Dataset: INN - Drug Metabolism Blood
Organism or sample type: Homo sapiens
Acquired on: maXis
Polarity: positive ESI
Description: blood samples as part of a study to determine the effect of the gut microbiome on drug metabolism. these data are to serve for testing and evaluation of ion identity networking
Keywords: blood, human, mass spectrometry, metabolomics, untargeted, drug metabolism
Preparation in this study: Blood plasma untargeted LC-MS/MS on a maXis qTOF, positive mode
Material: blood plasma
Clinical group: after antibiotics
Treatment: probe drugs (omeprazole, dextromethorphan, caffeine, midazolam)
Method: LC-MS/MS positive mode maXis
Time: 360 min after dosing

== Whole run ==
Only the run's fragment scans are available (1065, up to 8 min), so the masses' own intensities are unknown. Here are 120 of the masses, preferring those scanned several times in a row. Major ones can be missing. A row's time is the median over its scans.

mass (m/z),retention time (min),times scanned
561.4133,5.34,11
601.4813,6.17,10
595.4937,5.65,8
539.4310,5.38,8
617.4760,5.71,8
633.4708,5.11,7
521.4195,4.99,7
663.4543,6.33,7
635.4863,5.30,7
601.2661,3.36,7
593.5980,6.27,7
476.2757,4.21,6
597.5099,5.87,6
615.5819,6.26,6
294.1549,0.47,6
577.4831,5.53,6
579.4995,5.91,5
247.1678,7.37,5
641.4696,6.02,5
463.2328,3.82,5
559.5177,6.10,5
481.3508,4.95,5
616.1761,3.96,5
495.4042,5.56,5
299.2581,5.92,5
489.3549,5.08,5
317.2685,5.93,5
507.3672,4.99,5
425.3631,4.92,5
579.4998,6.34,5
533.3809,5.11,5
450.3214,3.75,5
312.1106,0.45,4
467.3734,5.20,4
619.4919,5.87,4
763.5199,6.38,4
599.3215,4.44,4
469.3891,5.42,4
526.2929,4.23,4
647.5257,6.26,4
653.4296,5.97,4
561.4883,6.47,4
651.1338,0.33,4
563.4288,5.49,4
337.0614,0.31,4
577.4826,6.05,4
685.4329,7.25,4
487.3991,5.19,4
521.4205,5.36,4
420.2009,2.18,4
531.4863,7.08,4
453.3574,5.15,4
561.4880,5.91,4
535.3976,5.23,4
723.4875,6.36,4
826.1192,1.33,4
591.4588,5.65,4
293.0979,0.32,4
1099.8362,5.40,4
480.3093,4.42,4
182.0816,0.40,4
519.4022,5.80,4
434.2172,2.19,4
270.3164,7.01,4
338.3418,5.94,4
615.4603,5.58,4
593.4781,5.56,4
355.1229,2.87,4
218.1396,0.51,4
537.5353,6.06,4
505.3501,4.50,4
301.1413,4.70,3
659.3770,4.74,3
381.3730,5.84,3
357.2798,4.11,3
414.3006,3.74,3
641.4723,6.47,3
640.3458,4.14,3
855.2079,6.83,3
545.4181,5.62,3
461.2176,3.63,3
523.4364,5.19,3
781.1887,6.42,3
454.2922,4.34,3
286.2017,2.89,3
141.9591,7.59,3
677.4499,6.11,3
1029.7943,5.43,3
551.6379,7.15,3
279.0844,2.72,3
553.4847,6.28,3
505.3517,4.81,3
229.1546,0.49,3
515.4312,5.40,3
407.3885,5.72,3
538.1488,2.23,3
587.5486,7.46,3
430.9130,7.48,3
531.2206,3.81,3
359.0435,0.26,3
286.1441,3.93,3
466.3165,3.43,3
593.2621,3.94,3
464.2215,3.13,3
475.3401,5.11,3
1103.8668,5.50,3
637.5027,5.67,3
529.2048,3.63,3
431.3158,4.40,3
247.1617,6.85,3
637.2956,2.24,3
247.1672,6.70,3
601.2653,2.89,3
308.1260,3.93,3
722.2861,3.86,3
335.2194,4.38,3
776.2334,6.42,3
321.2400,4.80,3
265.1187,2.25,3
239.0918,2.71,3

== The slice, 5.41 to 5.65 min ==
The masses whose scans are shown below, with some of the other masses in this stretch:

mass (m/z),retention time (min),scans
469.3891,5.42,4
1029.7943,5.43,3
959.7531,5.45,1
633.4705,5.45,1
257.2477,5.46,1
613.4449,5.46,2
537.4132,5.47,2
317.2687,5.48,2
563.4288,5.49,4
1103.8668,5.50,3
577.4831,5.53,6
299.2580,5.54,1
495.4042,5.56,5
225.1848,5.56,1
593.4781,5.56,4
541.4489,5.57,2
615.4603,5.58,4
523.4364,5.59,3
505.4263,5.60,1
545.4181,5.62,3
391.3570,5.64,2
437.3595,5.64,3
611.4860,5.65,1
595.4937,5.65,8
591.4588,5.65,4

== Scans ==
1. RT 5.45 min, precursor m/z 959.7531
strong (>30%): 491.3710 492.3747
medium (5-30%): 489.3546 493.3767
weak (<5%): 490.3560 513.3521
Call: Tentative composition C56H104NaO10+.

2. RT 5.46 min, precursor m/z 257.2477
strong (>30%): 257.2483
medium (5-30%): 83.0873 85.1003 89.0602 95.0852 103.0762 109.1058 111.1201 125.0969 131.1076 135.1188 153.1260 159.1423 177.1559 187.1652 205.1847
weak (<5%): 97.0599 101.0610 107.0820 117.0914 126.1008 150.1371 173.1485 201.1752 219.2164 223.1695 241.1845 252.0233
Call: Ion formula C16H33O2+; adduct and structure open.

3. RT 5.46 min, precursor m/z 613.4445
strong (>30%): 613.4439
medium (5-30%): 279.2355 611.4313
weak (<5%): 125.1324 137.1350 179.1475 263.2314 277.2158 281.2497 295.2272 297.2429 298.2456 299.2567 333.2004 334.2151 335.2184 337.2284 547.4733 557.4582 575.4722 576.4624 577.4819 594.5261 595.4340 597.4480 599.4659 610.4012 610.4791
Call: Tentative composition C38H61O6+. This scan alone may not settle the call.

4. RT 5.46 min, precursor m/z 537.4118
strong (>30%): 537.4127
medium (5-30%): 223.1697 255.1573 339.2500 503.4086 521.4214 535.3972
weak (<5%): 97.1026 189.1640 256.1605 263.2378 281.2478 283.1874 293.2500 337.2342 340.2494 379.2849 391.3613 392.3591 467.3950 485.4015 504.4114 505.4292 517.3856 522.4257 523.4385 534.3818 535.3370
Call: Ion formula C30H58NaO6+; adduct and structure open. Another ion of the same compound would help confirm this.

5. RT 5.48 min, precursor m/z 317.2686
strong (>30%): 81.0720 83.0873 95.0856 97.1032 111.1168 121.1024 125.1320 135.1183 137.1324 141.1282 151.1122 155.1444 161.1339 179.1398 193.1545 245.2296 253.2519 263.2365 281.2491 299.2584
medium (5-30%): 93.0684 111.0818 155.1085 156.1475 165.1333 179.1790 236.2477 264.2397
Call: Ion formula C18H37O4+; adduct and structure open.
Peak formulas, by exact mass:
83.0873 C6H11+
93.0684 C7H9+
95.0856 C7H11+
111.0818 C7H11O+
111.1168 C8H15+
121.1024 C9H13+
125.1320 C9H17+ (C9H20O4 lost)
135.1183 C10H15+
137.1324 C10H17+
141.1282 C9H17O+ (C9H20O3 lost)
151.1122 C10H15O+
155.1085 C9H15O2+
155.1444 C10H19O+ (C8H18O3 lost)
161.1339 C12H17+
253.2519 C17H33O+ (CH2O2 + H2O lost)
263.2365 C18H31O+ (3 H2O lost)
281.2491 C18H33O2+ (2 H2O lost)
299.2584 C18H35O3+ (H2O lost)

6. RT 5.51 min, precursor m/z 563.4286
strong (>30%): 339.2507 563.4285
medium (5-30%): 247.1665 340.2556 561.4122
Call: Tentative composition C32H60NaO6+.

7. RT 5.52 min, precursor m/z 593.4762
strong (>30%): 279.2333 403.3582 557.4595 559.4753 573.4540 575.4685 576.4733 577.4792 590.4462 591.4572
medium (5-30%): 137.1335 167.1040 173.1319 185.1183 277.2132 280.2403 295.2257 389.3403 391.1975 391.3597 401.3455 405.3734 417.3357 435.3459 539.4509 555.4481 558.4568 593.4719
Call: Ion formula C36H65O6+; adduct and structure open.
Peak formulas, by exact mass:
137.1335 C10H17+
173.1319 C13H17+
185.1183 C10H17O3+
277.2132 C18H29O2+
279.2333 C18H31O2+
295.2257 C18H31O3+
389.3403 C26H45O2+
391.3597 C26H47O2+
401.3455 C27H45O2+ (C9H20O4 lost)
403.3582 C27H47O2+ (C9H18O4 lost)
405.3734 C27H49O2+ (C9H16O4 lost)
417.3357 C27H45O3+ (C9H20O3 lost)
435.3459 C27H47O4+ (C9H18O2 lost)
539.4509 C36H59O3+ (3 H2O lost)
557.4595 C36H61O4+ (2 H2O lost)
575.4685 C36H63O5+ (H2O lost)
593.4719 precursor

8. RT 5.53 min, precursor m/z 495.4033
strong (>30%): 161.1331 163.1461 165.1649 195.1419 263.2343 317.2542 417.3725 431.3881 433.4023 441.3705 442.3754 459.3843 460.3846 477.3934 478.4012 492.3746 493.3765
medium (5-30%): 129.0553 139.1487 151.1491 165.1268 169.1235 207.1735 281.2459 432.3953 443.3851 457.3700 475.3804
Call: Tentative composition C30H55O5+.
Peak formulas, by exact mass:
129.0553 C6H9O3+
139.1487 C10H19+
151.1491 C11H19+
161.1331 C12H17+
165.1268 C11H17O+
165.1649 C12H21+
169.1235 C10H17O2+
207.1735 C14H23O+
263.2343 C18H31O+
281.2459 C18H33O2+
417.3725 C28H49O2+ (C2H6O3 lost)
431.3881 C29H51O2+ (CH2O2 + H2O lost)
433.4023 C29H53O2+ (CH2O3 lost)
441.3705 C30H49O2+ (3 H2O lost)
459.3843 C30H51O3+ (2 H2O lost)
477.3934 C30H53O4+ (H2O lost)

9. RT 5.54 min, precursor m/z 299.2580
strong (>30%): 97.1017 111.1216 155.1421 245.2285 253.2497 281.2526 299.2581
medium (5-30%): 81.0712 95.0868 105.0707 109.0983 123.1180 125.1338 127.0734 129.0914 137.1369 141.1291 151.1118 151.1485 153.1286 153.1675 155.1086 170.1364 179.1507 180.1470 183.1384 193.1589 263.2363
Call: Ion formula C18H35O3+; adduct and structure open.
Peak formulas, by exact mass:
81.0712 C6H9+
95.0868 C7H11+
97.1017 C7H13+
105.0707 C8H9+
123.1180 C9H15+ (C9H20O3 lost)
125.1338 C9H17+ (C9H18O3 lost)
129.0914 C7H13O2+ (C11H22O lost)
141.1291 C9H17O+ (C9H18O2 lost)
151.1118 C10H15O+
151.1485 C11H19+ (C7H16O3 lost)
153.1286 C10H17O+ (C8H18O2 lost)
155.1421 C10H19O+ (C8H16O2 lost)
183.1384 C11H19O2+ (C7H16O lost)
245.2285 C18H29+ (3 H2O lost)
253.2497 C17H33O+ (CH2O2 lost)
263.2363 C18H31O+ (2 H2O lost)
299.2581 precursor

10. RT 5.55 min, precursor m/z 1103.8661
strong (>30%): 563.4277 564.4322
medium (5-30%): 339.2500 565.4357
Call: Tentative composition C64H120NaO12+. Another ion of the same compound would help confirm this. Much of the strong signal is not assigned to this ion.

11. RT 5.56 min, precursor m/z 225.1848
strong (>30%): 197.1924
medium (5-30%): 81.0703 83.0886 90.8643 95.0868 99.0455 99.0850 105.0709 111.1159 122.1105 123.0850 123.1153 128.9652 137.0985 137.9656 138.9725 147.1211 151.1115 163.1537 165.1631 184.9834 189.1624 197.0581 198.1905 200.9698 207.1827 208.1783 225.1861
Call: Tentative composition C14H25O2+.

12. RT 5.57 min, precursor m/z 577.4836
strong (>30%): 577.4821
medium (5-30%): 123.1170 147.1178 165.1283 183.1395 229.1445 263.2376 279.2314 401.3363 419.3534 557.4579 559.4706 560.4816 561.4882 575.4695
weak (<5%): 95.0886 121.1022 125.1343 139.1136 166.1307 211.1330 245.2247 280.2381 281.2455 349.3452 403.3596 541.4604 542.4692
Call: Tentative composition C36H65O5+.
Peak formulas, by exact mass:
121.1022 C9H13+
123.1170 C9H15+
125.1343 C9H17+
139.1136 C9H15O+
147.1178 C11H15+
165.1283 C11H17O+
183.1395 C11H19O2+
211.1330 C12H19O3+
229.1445 C12H21O4+
245.2247 C18H29+
263.2376 C18H31O+
279.2314 C18H31O2+
281.2455 C18H33O2+
349.3452 C24H45O+
403.3596 C27H47O2+ (C9H18O3 lost)
419.3534 C27H47O3+ (C9H18O2 lost)
541.4604 C36H61O3+ (2 H2O lost)
559.4706 C36H63O4+ (H2O lost)
577.4821 precursor

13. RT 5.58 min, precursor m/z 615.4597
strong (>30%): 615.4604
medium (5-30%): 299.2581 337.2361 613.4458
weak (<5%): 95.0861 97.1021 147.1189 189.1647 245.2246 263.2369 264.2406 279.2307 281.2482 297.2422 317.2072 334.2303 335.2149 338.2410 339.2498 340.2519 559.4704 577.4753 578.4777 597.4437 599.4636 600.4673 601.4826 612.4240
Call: C36H64NaO6+; most likely C36H64O6 as [M+Na]+. No structure assigned.

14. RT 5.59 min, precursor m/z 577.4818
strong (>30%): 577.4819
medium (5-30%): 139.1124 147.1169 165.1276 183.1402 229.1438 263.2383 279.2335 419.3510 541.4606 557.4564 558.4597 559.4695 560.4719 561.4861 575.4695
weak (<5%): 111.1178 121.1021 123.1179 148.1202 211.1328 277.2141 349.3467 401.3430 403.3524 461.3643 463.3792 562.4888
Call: Tentative composition C36H65O5+.
Peak formulas, by exact mass:
111.1178 C8H15+
121.1021 C9H13+
123.1179 C9H15+
139.1124 C9H15O+
147.1169 C11H15+
165.1276 C11H17O+
183.1402 C11H19O2+
211.1328 C12H19O3+
229.1438 C12H21O4+
263.2383 C18H31O+
277.2141 C18H29O2+
279.2335 C18H31O2+
349.3467 C24H45O+
401.3430 C27H45O2+ (C9H20O3 lost)
403.3524 C27H47O2+ (C9H18O3 lost)
419.3510 C27H47O3+ (C9H18O2 lost)
461.3643 C29H49O4+ (C7H16O lost)
463.3792 C29H51O4+ (C7H14O lost)
541.4606 C36H61O3+ (2 H2O lost)
559.4695 C36H63O4+ (H2O lost)
577.4819 precursor

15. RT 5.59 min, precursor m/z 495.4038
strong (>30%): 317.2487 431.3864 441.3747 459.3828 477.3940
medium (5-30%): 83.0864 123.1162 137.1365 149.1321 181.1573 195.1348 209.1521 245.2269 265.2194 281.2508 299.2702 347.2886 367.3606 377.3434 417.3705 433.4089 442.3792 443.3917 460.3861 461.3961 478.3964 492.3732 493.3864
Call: Tentative composition C30H55O5+.
Peak formulas, by exact mass:
83.0864 C6H11+
123.1162 C9H15+
149.1321 C11H17+
181.1573 C12H21O+
209.1521 C13H21O2+
245.2269 C18H29+
265.2194 C17H29O2+
281.2508 C18H33O2+
367.3606 C24H47O2+ (C6H8O3 lost)
377.3434 C25H45O2+ (C5H10O3 lost)
417.3705 C28H49O2+ (C2H6O3 lost)
431.3864 C29H51O2+ (CH2O2 + H2O lost)
433.4089 C29H53O2+ (CH2O3 lost)
441.3747 C30H49O2+ (3 H2O lost)
459.3828 C30H51O3+ (2 H2O lost)
477.3940 C30H53O4+ (H2O lost)

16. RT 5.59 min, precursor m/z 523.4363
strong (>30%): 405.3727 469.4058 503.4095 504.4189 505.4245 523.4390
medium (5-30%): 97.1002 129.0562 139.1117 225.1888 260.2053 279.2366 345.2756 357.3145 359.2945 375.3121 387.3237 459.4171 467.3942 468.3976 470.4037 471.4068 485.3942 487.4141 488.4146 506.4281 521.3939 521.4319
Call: Tentative composition C32H59O5+. Another ion of the same compound would help confirm this.

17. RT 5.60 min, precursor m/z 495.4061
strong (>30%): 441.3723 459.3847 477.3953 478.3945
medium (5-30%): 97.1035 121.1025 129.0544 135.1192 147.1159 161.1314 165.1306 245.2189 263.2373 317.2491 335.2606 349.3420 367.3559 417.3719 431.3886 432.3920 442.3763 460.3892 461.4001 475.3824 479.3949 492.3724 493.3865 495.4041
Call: Tentative composition C30H55O5+.
Peak formulas, by exact mass:
121.1025 C9H13+
129.0544 C6H9O3+
147.1159 C11H15+
161.1314 C12H17+
263.2373 C18H31O+
335.2606 C21H35O3+ (C9H20O2 lost)
367.3559 C24H47O2+ (C6H8O3 lost)
417.3719 C28H49O2+ (C2H6O3 lost)
431.3886 C29H51O2+ (CH2O2 + H2O lost)
441.3723 C30H49O2+ (3 H2O lost)
459.3847 C30H51O3+ (2 H2O lost)
477.3953 C30H53O4+ (H2O lost)
495.4041 precursor

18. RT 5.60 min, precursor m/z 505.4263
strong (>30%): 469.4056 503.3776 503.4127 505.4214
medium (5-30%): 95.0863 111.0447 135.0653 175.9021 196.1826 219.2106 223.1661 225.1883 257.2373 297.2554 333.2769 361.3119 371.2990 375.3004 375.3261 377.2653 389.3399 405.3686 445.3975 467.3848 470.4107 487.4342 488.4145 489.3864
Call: Tentative composition C32H57O4+. May be an in-source fragment.

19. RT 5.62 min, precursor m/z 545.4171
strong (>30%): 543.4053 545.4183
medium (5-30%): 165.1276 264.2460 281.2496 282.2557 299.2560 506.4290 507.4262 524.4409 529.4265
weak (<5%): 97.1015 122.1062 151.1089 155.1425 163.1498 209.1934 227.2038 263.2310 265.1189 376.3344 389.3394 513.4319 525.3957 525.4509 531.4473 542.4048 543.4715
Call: Fragments with one fitting formula: 163.1498 C12H19+, 97.1015 C7H13+.

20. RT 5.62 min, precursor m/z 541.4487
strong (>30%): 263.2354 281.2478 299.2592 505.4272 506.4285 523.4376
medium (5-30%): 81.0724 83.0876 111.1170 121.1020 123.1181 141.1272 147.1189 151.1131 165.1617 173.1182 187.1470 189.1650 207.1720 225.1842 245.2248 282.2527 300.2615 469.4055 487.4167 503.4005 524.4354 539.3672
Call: C32H61O6+; most likely C32H60O6 as [M+H]+. No structure assigned.
Peak formulas, by exact mass:
111.1170 C8H15+
121.1020 C9H13+
123.1181 C9H15+
141.1272 C9H17O+
151.1131 C10H15O+
173.1182 C9H17O3+
187.1470 C14H19+
189.1650 C14H21+
207.1720 C14H23O+
225.1842 C14H25O2+
245.2248 C18H29+
263.2354 C18H31O+
281.2478 C18H33O2+
299.2592 C18H35O3+
469.4055 C32H53O2+
487.4167 C32H55O3+ (3 H2O lost)
505.4272 C32H57O4+ (2 H2O lost)
523.4376 C32H59O5+ (H2O lost)

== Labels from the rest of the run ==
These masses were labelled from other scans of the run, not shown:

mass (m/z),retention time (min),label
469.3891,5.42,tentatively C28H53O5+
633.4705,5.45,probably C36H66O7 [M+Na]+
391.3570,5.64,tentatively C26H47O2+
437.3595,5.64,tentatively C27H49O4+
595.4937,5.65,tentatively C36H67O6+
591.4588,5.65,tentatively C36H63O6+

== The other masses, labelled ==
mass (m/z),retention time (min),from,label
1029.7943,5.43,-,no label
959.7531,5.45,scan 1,tentatively C56H104NaO10+
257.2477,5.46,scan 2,probably C16H33O2+
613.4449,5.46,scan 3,tentatively C38H61O6+
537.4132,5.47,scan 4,probably C30H58NaO6+
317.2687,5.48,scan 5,C18H37O4+
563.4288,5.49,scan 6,tentatively C32H60NaO6+
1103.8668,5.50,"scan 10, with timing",probably [2M+Na]+ of the molecule that gives 541.4489 (C32H60O6)
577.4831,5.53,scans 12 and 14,tentatively C36H65O5+
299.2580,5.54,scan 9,C18H35O3+
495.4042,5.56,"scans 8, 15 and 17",tentatively C30H55O5+
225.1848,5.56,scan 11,tentatively C14H25O2+
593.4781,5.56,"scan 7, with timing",probably [M+H]+ of the molecule that gives 615.4603 (C36H64O6)
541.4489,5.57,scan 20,probably C32H60O6 [M+H]+
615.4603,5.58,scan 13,probably C36H64O6 [M+Na]+
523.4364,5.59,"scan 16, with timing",probably [M+H-H2O]+ of the molecule that gives 541.4489 (C32H60O6)
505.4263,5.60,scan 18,tentatively C32H57O4+
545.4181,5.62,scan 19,no label
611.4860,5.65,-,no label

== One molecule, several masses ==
- At 5.57 min, 3 masses probably come from one molecule, C32H60O6: 541.4489 [M+H]+, 523.4364 [M+H-H2O]+ and 1103.8668 [2M+Na]+.
- At 5.58 min, 2 masses probably come from one molecule, C36H64O6: 615.4603 [M+Na]+ and 593.4781 [M+H]+.